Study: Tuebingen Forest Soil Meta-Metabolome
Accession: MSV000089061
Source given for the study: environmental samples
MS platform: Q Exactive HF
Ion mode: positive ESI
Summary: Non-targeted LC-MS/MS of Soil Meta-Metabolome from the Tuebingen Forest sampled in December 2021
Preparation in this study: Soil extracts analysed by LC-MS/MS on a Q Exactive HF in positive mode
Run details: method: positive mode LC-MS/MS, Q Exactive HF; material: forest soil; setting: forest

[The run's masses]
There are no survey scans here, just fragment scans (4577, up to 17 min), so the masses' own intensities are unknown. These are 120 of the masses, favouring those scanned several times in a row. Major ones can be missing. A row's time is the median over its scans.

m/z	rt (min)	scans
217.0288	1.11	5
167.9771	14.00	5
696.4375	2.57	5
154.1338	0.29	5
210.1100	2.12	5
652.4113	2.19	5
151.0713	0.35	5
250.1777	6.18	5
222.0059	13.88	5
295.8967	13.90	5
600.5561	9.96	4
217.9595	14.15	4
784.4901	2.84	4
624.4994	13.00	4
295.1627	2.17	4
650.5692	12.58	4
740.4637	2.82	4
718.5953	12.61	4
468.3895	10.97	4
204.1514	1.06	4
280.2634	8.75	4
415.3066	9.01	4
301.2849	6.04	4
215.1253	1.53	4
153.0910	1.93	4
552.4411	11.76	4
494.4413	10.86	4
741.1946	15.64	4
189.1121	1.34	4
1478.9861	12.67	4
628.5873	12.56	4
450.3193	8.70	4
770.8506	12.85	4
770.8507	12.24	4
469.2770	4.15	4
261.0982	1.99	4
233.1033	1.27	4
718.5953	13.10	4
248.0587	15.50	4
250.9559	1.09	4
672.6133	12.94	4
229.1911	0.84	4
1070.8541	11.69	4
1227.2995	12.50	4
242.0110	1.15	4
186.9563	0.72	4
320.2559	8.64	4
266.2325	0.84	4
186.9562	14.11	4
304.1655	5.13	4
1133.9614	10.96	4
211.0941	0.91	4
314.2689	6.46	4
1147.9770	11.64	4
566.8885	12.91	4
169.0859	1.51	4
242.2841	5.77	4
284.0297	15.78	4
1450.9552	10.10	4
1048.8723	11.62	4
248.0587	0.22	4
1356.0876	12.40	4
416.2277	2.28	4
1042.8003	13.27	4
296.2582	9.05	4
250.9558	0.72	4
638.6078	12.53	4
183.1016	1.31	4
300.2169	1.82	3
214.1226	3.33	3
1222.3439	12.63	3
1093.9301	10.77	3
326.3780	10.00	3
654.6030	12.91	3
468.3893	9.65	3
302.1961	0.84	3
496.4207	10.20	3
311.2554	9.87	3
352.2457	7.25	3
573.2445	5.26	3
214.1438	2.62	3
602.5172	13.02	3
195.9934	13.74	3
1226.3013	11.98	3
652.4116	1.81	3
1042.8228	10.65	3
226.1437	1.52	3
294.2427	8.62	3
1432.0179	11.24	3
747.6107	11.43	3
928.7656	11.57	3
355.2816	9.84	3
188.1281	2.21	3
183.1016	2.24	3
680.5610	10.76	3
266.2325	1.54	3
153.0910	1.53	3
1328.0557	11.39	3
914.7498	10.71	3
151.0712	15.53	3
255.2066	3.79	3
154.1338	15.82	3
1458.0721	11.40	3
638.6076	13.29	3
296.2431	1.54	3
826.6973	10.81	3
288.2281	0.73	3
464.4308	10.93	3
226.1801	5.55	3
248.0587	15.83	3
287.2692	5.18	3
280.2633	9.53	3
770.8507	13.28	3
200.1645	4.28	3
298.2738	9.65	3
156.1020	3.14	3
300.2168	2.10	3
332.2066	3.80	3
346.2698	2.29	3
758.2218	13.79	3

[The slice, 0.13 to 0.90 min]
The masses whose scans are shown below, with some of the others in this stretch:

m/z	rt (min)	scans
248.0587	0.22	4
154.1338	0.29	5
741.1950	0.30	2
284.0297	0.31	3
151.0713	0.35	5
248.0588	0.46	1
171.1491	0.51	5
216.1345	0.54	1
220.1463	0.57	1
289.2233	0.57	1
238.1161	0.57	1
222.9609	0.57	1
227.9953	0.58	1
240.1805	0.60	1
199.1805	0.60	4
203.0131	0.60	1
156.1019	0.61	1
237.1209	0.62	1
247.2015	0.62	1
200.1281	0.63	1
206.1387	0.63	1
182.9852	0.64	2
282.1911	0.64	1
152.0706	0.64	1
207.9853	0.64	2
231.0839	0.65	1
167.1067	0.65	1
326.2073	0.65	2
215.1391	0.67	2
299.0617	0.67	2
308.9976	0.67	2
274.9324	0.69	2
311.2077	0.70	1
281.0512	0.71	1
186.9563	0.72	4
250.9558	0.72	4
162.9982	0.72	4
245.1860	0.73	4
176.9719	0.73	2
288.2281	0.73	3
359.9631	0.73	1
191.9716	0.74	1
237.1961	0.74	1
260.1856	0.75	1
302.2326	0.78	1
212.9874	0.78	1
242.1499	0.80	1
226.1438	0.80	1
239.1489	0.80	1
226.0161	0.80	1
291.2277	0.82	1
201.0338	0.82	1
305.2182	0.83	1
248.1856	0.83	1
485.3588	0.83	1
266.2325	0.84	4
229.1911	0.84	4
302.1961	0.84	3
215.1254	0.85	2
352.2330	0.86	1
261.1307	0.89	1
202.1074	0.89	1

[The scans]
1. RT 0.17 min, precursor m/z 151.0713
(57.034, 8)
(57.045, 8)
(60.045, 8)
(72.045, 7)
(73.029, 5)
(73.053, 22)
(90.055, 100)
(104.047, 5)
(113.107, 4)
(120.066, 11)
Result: Tentative composition C4H11N2O4+. (p = 0.80).
Annotated peaks: 90.055 C3H8NO2+; 73.029 C3H5O2+; 72.045 C3H6NO+; 60.045 C2H6NO+; 57.045 C2H5N2+; 57.034 C3H5O+

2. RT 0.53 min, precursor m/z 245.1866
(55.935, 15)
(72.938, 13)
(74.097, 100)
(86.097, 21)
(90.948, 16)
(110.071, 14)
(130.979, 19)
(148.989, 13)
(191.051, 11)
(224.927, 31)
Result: By mass alone: 86.097 C5H12N+, 74.097 C4H12N+. Formula: undetermined. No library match.

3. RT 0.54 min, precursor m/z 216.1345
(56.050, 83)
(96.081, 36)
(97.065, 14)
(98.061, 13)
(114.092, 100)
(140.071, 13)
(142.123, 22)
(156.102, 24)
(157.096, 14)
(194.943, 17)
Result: Tentative composition C9H18N3O3+. (p = 0.57).
Annotated peaks: 156.102 C8H14NO2+; 142.123 C8H16NO+; 140.071 C7H10NO2+; 114.092 C6H12NO+; 98.061 C5H8NO+; 97.065 C6H9O+; 96.081 C6H10N+; 56.050 C3H6N+

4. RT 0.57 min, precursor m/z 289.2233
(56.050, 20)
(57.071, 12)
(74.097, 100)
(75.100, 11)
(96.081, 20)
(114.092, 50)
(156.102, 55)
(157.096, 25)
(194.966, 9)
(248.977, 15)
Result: By mass alone: 114.092 C6H12NO+, 96.081 C6H10N+, 74.097 C4H12N+, 57.071 C4H9+, 56.050 C3H6N+. Formula: undetermined. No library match.

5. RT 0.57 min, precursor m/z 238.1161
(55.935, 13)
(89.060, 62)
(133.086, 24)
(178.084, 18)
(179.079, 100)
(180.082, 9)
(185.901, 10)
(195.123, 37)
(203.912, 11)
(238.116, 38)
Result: By mass alone: 133.086 C6H13O3+, 89.060 C4H9O2+. Formula: undetermined. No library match.

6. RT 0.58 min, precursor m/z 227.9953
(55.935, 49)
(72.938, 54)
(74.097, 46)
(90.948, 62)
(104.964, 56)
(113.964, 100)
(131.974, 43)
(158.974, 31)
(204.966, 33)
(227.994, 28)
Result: Reads as inorganic or metal-containing ion. (p = 0.65)

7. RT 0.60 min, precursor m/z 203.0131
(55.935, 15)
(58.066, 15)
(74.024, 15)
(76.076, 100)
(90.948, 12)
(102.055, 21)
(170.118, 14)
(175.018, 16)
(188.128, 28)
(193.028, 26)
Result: Mass differences fit CO to 175.018. By mass alone: 74.024 C2H4NO2+. Formula: undetermined. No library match.

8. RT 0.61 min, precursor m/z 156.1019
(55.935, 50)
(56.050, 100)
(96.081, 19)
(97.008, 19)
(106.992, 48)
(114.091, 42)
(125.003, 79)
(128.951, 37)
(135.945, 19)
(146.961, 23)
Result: Ion C8H14NO2+, likely [M+H]+ of C8H13NO2; structure open. Some main peaks are unassigned, so the spectrum may be mixed.

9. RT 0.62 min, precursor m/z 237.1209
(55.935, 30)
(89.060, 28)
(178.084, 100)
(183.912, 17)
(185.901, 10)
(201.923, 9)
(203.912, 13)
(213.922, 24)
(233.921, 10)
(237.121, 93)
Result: Tentative composition C10H18N2NaO3+. This ion alone may not settle the call. (p = 0.71).
Annotated peaks: 237.121 C10H18N2NaO3+ precursor; 178.084 C8H13NNaO2+; 89.060 C4H9O2+

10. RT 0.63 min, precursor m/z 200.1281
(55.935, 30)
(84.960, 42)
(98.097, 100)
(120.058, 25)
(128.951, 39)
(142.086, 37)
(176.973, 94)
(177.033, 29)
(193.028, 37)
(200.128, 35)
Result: Ion C10H18NO3+, likely [M+H]+ of C10H17NO3; structure open. Some main peaks are unassigned, so the spectrum may be mixed.

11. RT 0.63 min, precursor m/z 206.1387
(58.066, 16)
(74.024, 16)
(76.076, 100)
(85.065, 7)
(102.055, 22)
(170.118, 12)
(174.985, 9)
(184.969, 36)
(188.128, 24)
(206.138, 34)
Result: Ion C9H20NO4+, likely [M+H]+ of C9H19NO4; structure open. (p = 0.99).
Annotated peaks: 206.138 C9H20NO4+ precursor; 188.128 C9H18NO3+; 170.118 C9H16NO2+; 102.055 C4H8NO2+; 85.065 C5H9O+; 76.076 C3H10NO+; 74.024 C2H4NO2+; 58.066 C3H8N+
Chance of each structure for C9H19NO4 [M+H]+: 0.49 Dexpanthenol, CC(C)(CO)C(O)C(=O)NCCCO; 0.04 CC(O)CNC(=O)C(O)C(C)(C)CO (in silico); 0.03 4,4-dihydroxy-N-(3-hydroxypropyl)-3,3-dimethylbutanamide, CC(C)(CC(=O)NCCCO)C(O)O; 0.44 something else

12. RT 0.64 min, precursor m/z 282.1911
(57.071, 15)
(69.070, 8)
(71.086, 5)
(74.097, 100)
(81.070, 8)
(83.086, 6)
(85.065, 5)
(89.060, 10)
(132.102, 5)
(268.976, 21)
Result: Tentative composition C12H28NO6+. (p = 0.67).
Annotated peaks: 89.060 C4H9O2+; 85.065 C5H9O+; 83.086 C6H11+; 81.070 C6H9+; 71.086 C5H11+; 69.070 C5H9+; 57.071 C4H9+

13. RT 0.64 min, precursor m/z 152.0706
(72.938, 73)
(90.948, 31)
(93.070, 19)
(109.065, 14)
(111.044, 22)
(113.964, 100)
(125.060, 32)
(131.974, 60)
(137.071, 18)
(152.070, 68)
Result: Tentative composition C8H10NO2+. Some main peaks are unassigned, so the spectrum may be mixed.

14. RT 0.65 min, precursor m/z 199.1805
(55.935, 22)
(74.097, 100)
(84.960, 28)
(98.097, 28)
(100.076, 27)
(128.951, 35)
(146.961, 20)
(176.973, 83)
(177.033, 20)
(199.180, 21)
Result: The ion is C11H23N2O+. A better scan would help confirm this. Some main peaks are unassigned, so the spectrum may be mixed.

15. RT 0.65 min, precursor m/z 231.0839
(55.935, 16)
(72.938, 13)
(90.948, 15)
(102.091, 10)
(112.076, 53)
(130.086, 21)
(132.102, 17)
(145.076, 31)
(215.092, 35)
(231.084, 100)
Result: By mass alone: 112.076 C6H10NO+. Formula: undetermined. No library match.

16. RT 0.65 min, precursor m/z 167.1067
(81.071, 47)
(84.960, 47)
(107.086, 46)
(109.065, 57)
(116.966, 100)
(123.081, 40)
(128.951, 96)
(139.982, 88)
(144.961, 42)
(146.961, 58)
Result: Mass differences fit C2H4O2 to 107.086. By mass alone: 123.081 C8H11O+, 109.065 C7H9O+, 107.086 C8H11+, 81.071 C6H9+. Formula: undetermined. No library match.

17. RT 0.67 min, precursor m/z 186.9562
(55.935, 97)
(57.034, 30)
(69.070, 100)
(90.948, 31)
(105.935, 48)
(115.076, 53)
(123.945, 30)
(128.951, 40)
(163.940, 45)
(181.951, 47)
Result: Reads as iron adduct ion (FeC4H5NO4+). (p = 0.91)

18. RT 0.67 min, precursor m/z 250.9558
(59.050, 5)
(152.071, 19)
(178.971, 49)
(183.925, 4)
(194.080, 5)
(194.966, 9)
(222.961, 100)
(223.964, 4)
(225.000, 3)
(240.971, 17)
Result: Reads as inorganic or metal-containing ion. (p = 0.80)

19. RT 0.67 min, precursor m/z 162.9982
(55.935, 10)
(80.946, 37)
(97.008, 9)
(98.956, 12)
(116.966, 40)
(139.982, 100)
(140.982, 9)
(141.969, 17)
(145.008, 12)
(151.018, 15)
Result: Reads as inorganic or metal-containing ion. A better scan would help confirm this. (p = 0.78)

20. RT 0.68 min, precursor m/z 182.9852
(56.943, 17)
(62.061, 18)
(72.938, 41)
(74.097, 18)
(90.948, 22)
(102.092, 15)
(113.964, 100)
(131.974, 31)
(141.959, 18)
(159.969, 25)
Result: Reads as inorganic or metal-containing ion. A better scan would help confirm this. (p = 0.78)

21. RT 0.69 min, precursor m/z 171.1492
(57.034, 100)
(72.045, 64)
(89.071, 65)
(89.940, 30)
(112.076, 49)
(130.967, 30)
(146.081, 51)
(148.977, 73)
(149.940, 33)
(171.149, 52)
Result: Ion C9H19N2O+, likely [M+H]+ of C9H18N2O; structure open.

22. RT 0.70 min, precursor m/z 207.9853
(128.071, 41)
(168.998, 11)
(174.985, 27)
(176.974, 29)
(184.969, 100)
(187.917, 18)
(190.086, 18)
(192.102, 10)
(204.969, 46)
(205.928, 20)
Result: Formula: undetermined. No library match.

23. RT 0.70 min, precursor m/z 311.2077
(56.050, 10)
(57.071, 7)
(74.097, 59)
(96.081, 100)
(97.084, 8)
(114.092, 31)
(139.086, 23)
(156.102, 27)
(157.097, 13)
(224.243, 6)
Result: Candidate ion formulas, none certain: C15H27N4O3+, score 0.62. If right, neutral C15H26N4O3, [M+H]+. Assuming C15H27N4O3+: fragments: 157.097 C7H13N2O2+, 156.102 C8H14NO2+, 139.086 C7H11N2O+, 114.092 C6H12NO+, 96.081 C6H10N+, 74.097 C4H12N+, 57.071 C4H9+, 56.050 C3H6N+. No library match.

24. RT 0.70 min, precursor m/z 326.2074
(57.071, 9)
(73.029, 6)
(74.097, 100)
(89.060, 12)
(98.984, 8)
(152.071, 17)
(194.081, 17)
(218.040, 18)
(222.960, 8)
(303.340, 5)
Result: Tentative composition C16H28N3O4+. (p = 0.81).
Annotated peaks: 152.071 C8H10NO2+; 74.097 C4H12N+; 73.029 C3H5O2+; 57.071 C4H9+

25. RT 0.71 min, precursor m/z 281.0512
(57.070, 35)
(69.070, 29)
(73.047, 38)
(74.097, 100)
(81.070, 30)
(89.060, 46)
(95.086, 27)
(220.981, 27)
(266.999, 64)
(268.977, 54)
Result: Reads as magnesium adduct ion (MgC8H16NO6Cl+). (p = 0.96)

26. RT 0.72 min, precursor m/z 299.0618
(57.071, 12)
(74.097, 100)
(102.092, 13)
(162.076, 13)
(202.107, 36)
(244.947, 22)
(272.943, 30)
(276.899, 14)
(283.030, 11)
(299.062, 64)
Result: By mass alone: 74.097 C4H12N+. Formula: undetermined. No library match.

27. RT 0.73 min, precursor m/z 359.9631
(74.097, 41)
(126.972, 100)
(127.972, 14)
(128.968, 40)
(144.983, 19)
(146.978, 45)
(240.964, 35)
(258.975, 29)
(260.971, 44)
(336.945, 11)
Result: Reads as inorganic or metal-containing ion. (p = 0.80)

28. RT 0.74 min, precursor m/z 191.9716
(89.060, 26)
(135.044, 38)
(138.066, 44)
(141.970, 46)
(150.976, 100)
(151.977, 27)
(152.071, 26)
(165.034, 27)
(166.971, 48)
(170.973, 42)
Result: Formula: undetermined. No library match.

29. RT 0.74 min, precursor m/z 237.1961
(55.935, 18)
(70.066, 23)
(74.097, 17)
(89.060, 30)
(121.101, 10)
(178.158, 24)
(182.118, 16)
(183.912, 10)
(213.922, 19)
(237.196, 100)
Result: The ion is C14H25N2O+. A better scan would help confirm this.

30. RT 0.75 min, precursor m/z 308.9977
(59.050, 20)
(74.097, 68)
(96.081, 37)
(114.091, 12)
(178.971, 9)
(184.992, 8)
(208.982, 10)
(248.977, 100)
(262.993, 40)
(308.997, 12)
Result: Mass differences fit CH2O2 to 262.993, C2H4O2 to 248.977. By mass alone: 96.081 C6H10N+, 74.097 C4H12N+, 59.050 C3H7O+. Formula: undetermined. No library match.

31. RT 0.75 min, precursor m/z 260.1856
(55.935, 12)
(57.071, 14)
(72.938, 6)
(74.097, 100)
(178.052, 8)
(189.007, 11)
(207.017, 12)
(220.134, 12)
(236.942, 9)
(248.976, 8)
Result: Tentative composition C13H26NO4+. (p = 0.81).
Annotated peaks: 74.097 C4H12N+; 57.071 C4H9+

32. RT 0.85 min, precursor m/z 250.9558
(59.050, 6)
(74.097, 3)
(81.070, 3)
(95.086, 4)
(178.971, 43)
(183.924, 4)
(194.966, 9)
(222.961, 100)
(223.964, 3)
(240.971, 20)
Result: Reads as inorganic or metal-containing ion. (p = 0.80)

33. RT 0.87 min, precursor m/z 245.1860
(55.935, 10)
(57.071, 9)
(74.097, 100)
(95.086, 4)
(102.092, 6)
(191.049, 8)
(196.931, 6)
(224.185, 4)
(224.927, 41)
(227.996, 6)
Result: Tentative composition C12H25N2O3+. This ion alone may not settle the call. (p = 0.81).
Annotated peaks: 102.092 C5H12NO+; 95.086 C7H11+; 74.097 C4H12N+; 57.071 C4H9+

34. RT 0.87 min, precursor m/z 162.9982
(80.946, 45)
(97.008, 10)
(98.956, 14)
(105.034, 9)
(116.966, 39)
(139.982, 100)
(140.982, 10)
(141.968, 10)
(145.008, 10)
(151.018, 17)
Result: Reads as inorganic or metal-containing ion. A better scan would help confirm this. (p = 0.78)

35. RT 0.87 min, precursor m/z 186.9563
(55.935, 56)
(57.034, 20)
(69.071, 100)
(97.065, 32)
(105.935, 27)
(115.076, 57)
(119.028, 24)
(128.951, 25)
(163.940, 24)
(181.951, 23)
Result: Reads as iron adduct ion (FeC4H5NO4+). (p = 0.91)

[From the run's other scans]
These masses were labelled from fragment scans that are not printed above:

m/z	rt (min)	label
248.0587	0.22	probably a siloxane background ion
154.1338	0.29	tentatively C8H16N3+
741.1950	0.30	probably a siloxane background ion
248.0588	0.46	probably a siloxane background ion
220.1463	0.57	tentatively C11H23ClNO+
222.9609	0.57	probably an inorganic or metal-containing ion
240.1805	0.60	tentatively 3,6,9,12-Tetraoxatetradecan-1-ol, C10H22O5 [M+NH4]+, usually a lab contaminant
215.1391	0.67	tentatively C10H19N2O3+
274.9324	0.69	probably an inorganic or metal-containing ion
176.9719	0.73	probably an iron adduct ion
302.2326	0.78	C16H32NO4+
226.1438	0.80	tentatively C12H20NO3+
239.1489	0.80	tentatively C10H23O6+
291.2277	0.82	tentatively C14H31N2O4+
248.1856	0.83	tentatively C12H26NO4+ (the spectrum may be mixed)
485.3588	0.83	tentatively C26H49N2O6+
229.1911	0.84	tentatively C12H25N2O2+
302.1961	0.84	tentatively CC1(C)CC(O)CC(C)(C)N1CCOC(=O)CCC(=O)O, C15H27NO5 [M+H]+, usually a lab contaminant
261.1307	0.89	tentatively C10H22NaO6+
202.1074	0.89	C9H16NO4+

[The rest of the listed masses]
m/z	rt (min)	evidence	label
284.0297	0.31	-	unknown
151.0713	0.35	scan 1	tentatively C4H11N2O4+
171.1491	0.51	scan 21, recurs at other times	probably C9H18N2O [M+H]+ (perhaps background, or a peak's tail)
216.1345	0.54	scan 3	tentatively C9H18N3O3+
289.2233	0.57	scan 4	unknown
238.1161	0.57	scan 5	unknown
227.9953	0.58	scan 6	probably an inorganic or metal-containing ion
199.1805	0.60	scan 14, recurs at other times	probably C11H23N2O+ (the spectrum may be mixed) (perhaps background, or a peak's tail)
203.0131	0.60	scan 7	unknown
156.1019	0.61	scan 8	probably C8H13NO2 [M+H]+ (the spectrum may be mixed)
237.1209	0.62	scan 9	tentatively C10H18N2NaO3+
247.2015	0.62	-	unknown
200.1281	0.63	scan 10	probably C10H17NO3 [M+H]+ (the spectrum may be mixed)
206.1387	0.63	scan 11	probably C9H19NO4 [M+H]+
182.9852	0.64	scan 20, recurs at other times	probably an inorganic or metal-containing ion (perhaps background, or a peak's tail)
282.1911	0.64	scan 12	tentatively C12H28NO6+
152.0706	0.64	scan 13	tentatively C8H10NO2+ (the spectrum may be mixed)
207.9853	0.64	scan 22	unknown
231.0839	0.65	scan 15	unknown
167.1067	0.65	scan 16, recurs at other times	unknown (perhaps background, or a peak's tail)
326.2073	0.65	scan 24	tentatively C16H28N3O4+
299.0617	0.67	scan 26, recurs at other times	unknown (perhaps background, or a peak's tail)
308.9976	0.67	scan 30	unknown
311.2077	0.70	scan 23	unknown
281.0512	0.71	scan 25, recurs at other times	probably a magnesium adduct ion (perhaps background, or a peak's tail)
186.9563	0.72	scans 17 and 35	probably an iron adduct ion
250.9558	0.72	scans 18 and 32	probably an inorganic or metal-containing ion
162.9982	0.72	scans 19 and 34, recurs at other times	probably an inorganic or metal-containing ion (perhaps background, or a peak's tail)
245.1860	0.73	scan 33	tentatively C12H25N2O3+
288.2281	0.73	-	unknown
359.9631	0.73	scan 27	probably an inorganic or metal-containing ion
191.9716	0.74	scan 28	unknown
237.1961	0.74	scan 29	probably C14H25N2O+
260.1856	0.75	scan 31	tentatively C13H26NO4+
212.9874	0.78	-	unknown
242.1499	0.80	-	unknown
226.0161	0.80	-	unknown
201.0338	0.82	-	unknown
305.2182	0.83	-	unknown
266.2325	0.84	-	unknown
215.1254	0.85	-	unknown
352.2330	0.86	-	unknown